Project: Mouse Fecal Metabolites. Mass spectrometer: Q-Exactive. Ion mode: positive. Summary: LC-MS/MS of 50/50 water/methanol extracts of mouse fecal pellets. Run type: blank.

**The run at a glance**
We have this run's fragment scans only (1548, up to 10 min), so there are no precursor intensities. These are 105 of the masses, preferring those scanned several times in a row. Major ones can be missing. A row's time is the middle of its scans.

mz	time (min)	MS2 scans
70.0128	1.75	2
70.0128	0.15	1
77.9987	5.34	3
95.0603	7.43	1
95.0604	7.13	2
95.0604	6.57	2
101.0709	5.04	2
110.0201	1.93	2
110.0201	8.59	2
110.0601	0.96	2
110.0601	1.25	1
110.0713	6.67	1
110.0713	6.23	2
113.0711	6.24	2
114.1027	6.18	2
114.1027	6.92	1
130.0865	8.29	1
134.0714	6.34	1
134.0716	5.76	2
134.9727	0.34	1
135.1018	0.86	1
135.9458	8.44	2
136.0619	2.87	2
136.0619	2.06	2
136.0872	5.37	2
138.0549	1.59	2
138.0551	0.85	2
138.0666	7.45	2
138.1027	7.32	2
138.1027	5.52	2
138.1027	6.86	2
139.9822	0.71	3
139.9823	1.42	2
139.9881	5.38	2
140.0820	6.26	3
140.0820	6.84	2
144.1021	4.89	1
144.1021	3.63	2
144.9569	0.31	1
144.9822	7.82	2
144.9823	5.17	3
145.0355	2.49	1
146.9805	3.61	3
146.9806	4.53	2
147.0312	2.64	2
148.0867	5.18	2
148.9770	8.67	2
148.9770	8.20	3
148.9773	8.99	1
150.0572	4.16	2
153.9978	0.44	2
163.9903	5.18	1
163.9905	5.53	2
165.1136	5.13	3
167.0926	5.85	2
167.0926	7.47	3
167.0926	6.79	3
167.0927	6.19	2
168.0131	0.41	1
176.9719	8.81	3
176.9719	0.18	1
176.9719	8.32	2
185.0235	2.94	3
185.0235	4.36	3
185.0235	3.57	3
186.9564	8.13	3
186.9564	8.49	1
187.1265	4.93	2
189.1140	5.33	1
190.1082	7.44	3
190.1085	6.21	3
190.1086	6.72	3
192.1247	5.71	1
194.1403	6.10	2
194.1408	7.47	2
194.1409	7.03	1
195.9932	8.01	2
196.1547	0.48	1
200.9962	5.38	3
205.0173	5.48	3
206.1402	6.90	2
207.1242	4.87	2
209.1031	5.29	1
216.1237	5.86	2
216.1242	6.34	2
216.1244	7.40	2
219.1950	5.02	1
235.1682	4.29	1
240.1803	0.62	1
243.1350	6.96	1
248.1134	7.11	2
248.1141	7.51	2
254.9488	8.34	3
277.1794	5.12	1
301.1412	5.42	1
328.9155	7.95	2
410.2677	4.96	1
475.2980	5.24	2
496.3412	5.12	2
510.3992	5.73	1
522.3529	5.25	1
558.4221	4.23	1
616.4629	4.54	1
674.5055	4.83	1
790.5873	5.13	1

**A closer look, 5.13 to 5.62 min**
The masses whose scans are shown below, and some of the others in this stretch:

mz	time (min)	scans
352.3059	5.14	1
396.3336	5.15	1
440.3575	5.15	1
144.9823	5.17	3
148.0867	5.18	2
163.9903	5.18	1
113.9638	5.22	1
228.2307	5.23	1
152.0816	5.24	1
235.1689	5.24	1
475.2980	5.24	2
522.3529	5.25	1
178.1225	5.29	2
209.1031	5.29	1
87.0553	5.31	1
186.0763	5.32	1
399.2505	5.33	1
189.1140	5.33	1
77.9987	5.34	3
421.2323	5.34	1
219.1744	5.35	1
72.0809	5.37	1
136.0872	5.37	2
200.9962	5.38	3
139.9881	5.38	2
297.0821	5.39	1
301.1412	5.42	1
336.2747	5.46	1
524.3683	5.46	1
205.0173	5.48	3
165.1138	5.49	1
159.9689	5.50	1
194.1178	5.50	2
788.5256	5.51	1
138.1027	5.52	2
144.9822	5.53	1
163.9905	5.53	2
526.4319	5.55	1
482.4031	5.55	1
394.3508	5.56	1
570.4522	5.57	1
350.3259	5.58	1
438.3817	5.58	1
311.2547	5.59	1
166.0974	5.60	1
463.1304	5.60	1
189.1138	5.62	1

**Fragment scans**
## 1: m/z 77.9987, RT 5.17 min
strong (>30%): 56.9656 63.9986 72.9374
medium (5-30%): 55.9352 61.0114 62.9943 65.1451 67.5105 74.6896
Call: Reads as inorganic or metal-containing ion. (p = 0.80)

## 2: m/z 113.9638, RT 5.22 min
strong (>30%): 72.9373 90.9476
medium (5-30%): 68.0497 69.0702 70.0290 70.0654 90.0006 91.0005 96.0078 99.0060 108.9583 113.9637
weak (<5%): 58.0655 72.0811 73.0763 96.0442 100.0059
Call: Probably not a sample metabolite as such: iron adduct ion, FeC2H4NO+. (p = 0.97)

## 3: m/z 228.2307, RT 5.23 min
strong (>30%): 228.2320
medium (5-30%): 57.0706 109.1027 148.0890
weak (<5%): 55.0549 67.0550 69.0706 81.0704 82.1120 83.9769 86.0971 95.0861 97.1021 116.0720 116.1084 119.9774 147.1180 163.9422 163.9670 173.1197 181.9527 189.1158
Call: Ion formula C14H30NO+; adduct and structure open. This scan alone may not settle the call.

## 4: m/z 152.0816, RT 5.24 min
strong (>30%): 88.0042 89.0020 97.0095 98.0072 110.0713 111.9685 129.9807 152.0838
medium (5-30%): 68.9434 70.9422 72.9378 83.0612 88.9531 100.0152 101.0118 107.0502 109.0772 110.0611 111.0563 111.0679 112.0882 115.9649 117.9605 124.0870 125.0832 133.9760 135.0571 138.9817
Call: Losses from the precursor: CO to 124.0870, C2H2O to 110.0713, HNCO to 109.0772. Small ions: 111.0563 C5H7N2O+, 110.0611 C6H8NO+, 109.0772 C6H9N2+, 107.0502 C7H7O+, 83.0612 C4H7N2+. Formula: undetermined. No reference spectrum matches.

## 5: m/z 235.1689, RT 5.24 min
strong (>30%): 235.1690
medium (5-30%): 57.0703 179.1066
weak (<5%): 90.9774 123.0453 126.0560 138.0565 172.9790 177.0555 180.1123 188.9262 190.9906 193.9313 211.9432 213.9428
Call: Likely 3,5-Ditert-butyl-4-hydroxybenzaldehyde, CC(C)(C)c1cc(C=O)cc(C(C)(C)C)c1O (C15H22O2, [M+H]+). This scan alone may not settle the call. (p = 0.80).
Chance of each structure for C15H22O2 [M+H]+:
- 3,5-Ditert-butyl-4-hydroxybenzaldehyde, CC(C)(C)c1cc(C=O)cc(C(C)(C)C)c1O 0.80
- 3,5-Di-tert-butylsalicylaldehyde, CC(C)(C)c1cc(C=O)c(O)c(C(C)(C)C)c1 0.07
- something else 0.13
Fragment ions:
- 57.0703 C4H9+ (piece *C(C)(C)C)
- 179.1066 C11H15O2+ (piece *c1cc(C=O)cc(C(C)(C)C)c1O)
- 235.1690 precursor

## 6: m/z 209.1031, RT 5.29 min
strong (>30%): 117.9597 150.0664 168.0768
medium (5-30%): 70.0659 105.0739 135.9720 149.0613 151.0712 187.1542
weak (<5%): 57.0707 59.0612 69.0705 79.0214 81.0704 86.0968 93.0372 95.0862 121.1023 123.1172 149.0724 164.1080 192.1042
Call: Best ion formula, uncertain: C9H13N4O2+. (p = 0.80).
Fragment ions:
- 70.0659 C4H8N+
- 95.0862 C7H11+
- 149.0724 C8H9N2O+
- 150.0664 C7H8N3O+
- 168.0768 C7H10N3O2+

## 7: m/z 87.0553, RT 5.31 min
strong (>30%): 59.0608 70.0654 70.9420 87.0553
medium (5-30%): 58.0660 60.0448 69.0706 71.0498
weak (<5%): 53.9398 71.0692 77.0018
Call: Likely formula C3H6N2O ([M+H]+, ion C3H7N2O+).

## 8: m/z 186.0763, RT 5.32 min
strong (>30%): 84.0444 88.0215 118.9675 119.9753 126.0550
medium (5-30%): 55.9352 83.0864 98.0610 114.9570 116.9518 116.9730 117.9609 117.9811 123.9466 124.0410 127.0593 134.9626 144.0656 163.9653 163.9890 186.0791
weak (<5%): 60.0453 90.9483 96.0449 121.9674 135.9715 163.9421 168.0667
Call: Ion formula C8H12NO4+; adduct and structure open. Much of the strong signal is not assigned to this ion.

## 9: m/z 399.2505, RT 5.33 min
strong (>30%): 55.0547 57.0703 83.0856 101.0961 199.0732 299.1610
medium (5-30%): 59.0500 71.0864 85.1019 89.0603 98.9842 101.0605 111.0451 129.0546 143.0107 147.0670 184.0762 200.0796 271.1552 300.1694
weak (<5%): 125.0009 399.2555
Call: Best structure, with high confidence: Tri(butoxyethyl)phosphate, CCCCOCCOP(=O)(OCCOCCCC)OCCOCCCC (C18H39O7P, [M+H]+). (p = 0.95). Class: Organic phosphoric acids and derivatives.
Chance of each structure for C18H39O7P [M+H]+:
- Tri(butoxyethyl)phosphate, CCCCOCCOP(=O)(OCCOCCCC)OCCOCCCC 0.95
- something else 0.05
Fragment ions:
- 55.0547 C4H7+
- 57.0703 C4H9+ (piece *CCCC)
- 59.0500 C3H7O+
- 71.0864 C5H11+
- 83.0856 C6H11+
- 85.1019 C6H13+
- 89.0603 C4H9O2+
- 98.9842 H4O4P+
- 101.0605 C5H9O2+
- 101.0961 C6H13O+ (piece *CCOCCCC)
- 111.0451 C6H7O2+
- 129.0546 C6H9O3+
- 143.0107 C2H8O5P+
- 199.0732 C6H16O5P+
- 299.1610 C12H28O6P+ (piece *OP(=O)(OCCOCCCC)OCCOCCCC)
- 399.2555 precursor

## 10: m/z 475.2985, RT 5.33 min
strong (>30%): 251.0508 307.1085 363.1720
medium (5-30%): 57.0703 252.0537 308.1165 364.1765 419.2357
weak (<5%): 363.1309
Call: Likely formula C28H43O4P ([M+H]+, ion C28H44O4P+). (p = 0.90). Class: Organic phosphoric acids and derivatives.
Fragment ions:
- 57.0703 C4H9+
- 307.1085 C16H20O4P+
- 363.1720 C20H28O4P+
- 419.2357 C24H36O4P+

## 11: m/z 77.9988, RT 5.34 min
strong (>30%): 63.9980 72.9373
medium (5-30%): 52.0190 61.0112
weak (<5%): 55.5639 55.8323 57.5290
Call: Reads as inorganic or metal-containing ion. This scan alone may not settle the call. (p = 0.78)

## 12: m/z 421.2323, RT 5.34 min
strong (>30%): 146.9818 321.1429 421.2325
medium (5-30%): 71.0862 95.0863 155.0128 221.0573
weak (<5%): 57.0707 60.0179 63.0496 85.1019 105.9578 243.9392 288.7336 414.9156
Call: Appears at about the same time as scan 9, and together they fit one molecule, C18H39O7P, as [M+H]+ there and [M+Na]+ here. [M+Na]+ of C18H39O7P; best candidate, uncertain: Tri(butoxyethyl)phosphate, CCCCOCCOP(=O)(OCCOCCCC)OCCOCCCC. (p = 0.63). Class: Organic phosphoric acids and derivatives.
Chance of each structure for C18H39O7P [M+Na]+:
- Tri(butoxyethyl)phosphate, CCCCOCCOP(=O)(OCCOCCCC)OCCOCCCC 0.67
- tris[2-(2-methylpropoxy)ethyl] phosphate, CC(C)COCCOP(=O)(OCCOCC(C)C)OCCOCC(C)C 0.16
- tris[2-[(2-methylpropan-2-yl)oxy]ethyl] phosphate, CC(C)(C)OCCOP(=O)(OCCOC(C)(C)C)OCCOC(C)(C)C 0.04
- something else 0.13
Fragment ions:
- 57.0707 C4H9+
- 71.0862 C5H11+
- 85.1019 C6H13+
- 95.0863 C7H11+
- 146.9818 C2H5NaO4P+
- 321.1429 C12H27NaO6P+
- 421.2325 precursor

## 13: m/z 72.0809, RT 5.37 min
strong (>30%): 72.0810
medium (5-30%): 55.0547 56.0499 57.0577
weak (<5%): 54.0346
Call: Likely formula C4H9N ([M+H]+, ion C4H10N+). (p = 0.85).
Fragment ions:
- 55.0547 C4H7+
- 56.0499 C3H6N+
- 72.0810 precursor

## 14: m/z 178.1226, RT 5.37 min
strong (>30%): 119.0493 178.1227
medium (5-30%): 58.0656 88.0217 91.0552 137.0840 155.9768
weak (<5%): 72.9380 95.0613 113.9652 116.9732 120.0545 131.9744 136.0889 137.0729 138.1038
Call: Likely formula C11H16NO ([M]+, ion C11H16NO+). (p = 0.81).
Chance of each structure for C11H16NO [M]+:
- trimethyl(phenacyl)azanium, C[N+](C)(C)CC(=O)c1ccccc1 0.16
- (3-formylphenyl)methyl-trimethylazanium, C[N+](C)(C)Cc1cccc(C=O)c1 0.04
- (2-formylphenyl)methyl-trimethylazanium, C[N+](C)(C)Cc1ccccc1C=O 0.03
- something else 0.77
Fragment ions:
- 58.0656 C3H8N+
- 91.0552 C7H7+
- 119.0493 C8H7O+
- 178.1227 precursor

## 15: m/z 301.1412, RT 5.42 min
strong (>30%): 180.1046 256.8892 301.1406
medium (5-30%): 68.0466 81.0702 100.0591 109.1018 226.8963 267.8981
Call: Ion formula C16H22NaO4+; adduct and structure open. This ion alone may not settle the call.

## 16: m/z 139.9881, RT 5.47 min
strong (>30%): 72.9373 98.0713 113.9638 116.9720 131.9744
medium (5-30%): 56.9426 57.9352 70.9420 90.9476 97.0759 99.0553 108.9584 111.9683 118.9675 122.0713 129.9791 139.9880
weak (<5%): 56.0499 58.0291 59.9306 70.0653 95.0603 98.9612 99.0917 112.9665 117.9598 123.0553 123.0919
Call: Reads as inorganic or metal-containing ion. (p = 0.80)

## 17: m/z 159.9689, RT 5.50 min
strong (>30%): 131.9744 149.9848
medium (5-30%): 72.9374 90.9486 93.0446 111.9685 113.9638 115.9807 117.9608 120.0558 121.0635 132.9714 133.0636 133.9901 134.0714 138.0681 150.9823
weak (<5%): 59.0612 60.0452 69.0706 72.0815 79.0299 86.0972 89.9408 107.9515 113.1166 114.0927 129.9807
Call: Reads as inorganic or metal-containing ion. (p = 0.80)

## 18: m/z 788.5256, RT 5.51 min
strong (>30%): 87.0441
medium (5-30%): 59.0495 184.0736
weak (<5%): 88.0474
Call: Small ions: 87.0441 C4H7O2+, 59.0495 C3H7O+. Formula: undetermined. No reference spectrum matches.

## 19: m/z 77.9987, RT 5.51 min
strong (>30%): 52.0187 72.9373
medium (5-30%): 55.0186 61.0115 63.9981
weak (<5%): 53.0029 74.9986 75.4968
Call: Reads as inorganic or metal-containing ion. This scan alone may not settle the call. (p = 0.78)

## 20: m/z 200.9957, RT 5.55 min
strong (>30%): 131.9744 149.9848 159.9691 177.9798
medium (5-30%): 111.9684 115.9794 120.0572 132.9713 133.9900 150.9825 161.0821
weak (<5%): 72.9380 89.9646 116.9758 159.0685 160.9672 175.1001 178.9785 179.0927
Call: Reads as inorganic or metal-containing ion. (p = 0.80)

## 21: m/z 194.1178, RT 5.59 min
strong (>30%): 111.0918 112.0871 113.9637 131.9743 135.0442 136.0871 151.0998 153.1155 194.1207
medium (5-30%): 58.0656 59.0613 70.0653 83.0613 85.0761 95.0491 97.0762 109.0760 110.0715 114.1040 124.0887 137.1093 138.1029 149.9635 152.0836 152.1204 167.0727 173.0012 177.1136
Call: Losses from the precursor: C3H9N to 135.0442. Small ions: 85.0761 C4H9N2+, 70.0653 C4H8N+, 59.0613 C2H7N2+, 58.0656 C3H8N+. Commonly read as 70.0653 (proline immonium), though other structures fit. Formula: undetermined. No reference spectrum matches.

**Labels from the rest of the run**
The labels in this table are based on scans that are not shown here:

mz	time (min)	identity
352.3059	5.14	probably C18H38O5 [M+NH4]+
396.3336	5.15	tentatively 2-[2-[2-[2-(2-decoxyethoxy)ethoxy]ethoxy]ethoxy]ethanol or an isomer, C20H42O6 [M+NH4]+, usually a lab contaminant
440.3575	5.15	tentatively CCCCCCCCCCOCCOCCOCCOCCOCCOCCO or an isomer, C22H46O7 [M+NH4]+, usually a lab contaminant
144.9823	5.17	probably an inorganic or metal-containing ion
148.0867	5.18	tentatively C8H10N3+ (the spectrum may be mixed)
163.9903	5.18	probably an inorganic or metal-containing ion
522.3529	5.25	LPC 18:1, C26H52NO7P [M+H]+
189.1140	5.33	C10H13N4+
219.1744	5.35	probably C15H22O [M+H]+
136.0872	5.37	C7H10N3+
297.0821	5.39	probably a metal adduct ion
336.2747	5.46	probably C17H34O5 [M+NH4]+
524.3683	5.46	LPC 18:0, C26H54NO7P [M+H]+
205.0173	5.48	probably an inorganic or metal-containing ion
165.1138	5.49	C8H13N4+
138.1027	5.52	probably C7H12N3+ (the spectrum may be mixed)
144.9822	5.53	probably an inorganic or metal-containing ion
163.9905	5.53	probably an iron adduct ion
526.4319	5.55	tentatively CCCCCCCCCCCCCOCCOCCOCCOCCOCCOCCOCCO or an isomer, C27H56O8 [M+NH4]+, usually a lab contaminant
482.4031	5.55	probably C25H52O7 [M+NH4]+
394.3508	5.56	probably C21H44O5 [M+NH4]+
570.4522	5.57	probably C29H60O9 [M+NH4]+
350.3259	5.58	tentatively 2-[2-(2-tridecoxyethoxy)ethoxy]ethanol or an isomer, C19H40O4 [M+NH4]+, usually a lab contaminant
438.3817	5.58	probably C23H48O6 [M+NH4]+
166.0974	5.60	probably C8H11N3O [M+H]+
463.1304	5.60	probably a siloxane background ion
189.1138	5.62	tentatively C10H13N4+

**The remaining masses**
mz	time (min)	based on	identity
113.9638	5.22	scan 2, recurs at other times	probably an iron adduct ion (perhaps background, or a peak's tail)
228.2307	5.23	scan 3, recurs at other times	probably C14H30NO+ (perhaps background, or a peak's tail)
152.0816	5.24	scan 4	not assigned
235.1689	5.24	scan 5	likely 3,5-Ditert-butyl-4-hydroxybenzaldehyde, C15H22O2 [M+H]+, usually a lab contaminant
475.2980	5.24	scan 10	probably C28H43O4P [M+H]+
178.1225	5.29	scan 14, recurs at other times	probably C11H16NO [M]+ (perhaps background, or a peak's tail)
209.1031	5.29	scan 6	tentatively C9H13N4O2+
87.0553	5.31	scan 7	probably C3H6N2O [M+H]+
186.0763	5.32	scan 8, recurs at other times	probably C8H12NO4+ (the spectrum may be mixed) (perhaps background, or a peak's tail)
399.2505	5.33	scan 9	Tri(butoxyethyl)phosphate, C18H39O7P [M+H]+, usually a lab contaminant
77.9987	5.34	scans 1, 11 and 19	probably an inorganic or metal-containing ion
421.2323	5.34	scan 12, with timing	probably [M+Na]+ of the molecule that gives 399.2505 (Tri(butoxyethyl)phosphate), usually a lab contaminant
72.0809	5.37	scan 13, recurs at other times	probably C4H9N [M+H]+ (perhaps background, or a peak's tail)
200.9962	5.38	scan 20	probably an inorganic or metal-containing ion
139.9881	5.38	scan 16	probably an inorganic or metal-containing ion
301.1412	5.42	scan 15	probably C16H22NaO4+
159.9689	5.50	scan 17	probably an inorganic or metal-containing ion
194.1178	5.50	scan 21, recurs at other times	not assigned (perhaps background, or a peak's tail)
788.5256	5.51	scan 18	not assigned
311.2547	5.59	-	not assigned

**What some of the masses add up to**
- At 5.33 min, 2 masses probably come from one molecule, Tri(butoxyethyl)phosphate (C18H39O7P), usually a lab contaminant: 399.2505 [M+H]+ and 421.2323 [M+Na]+.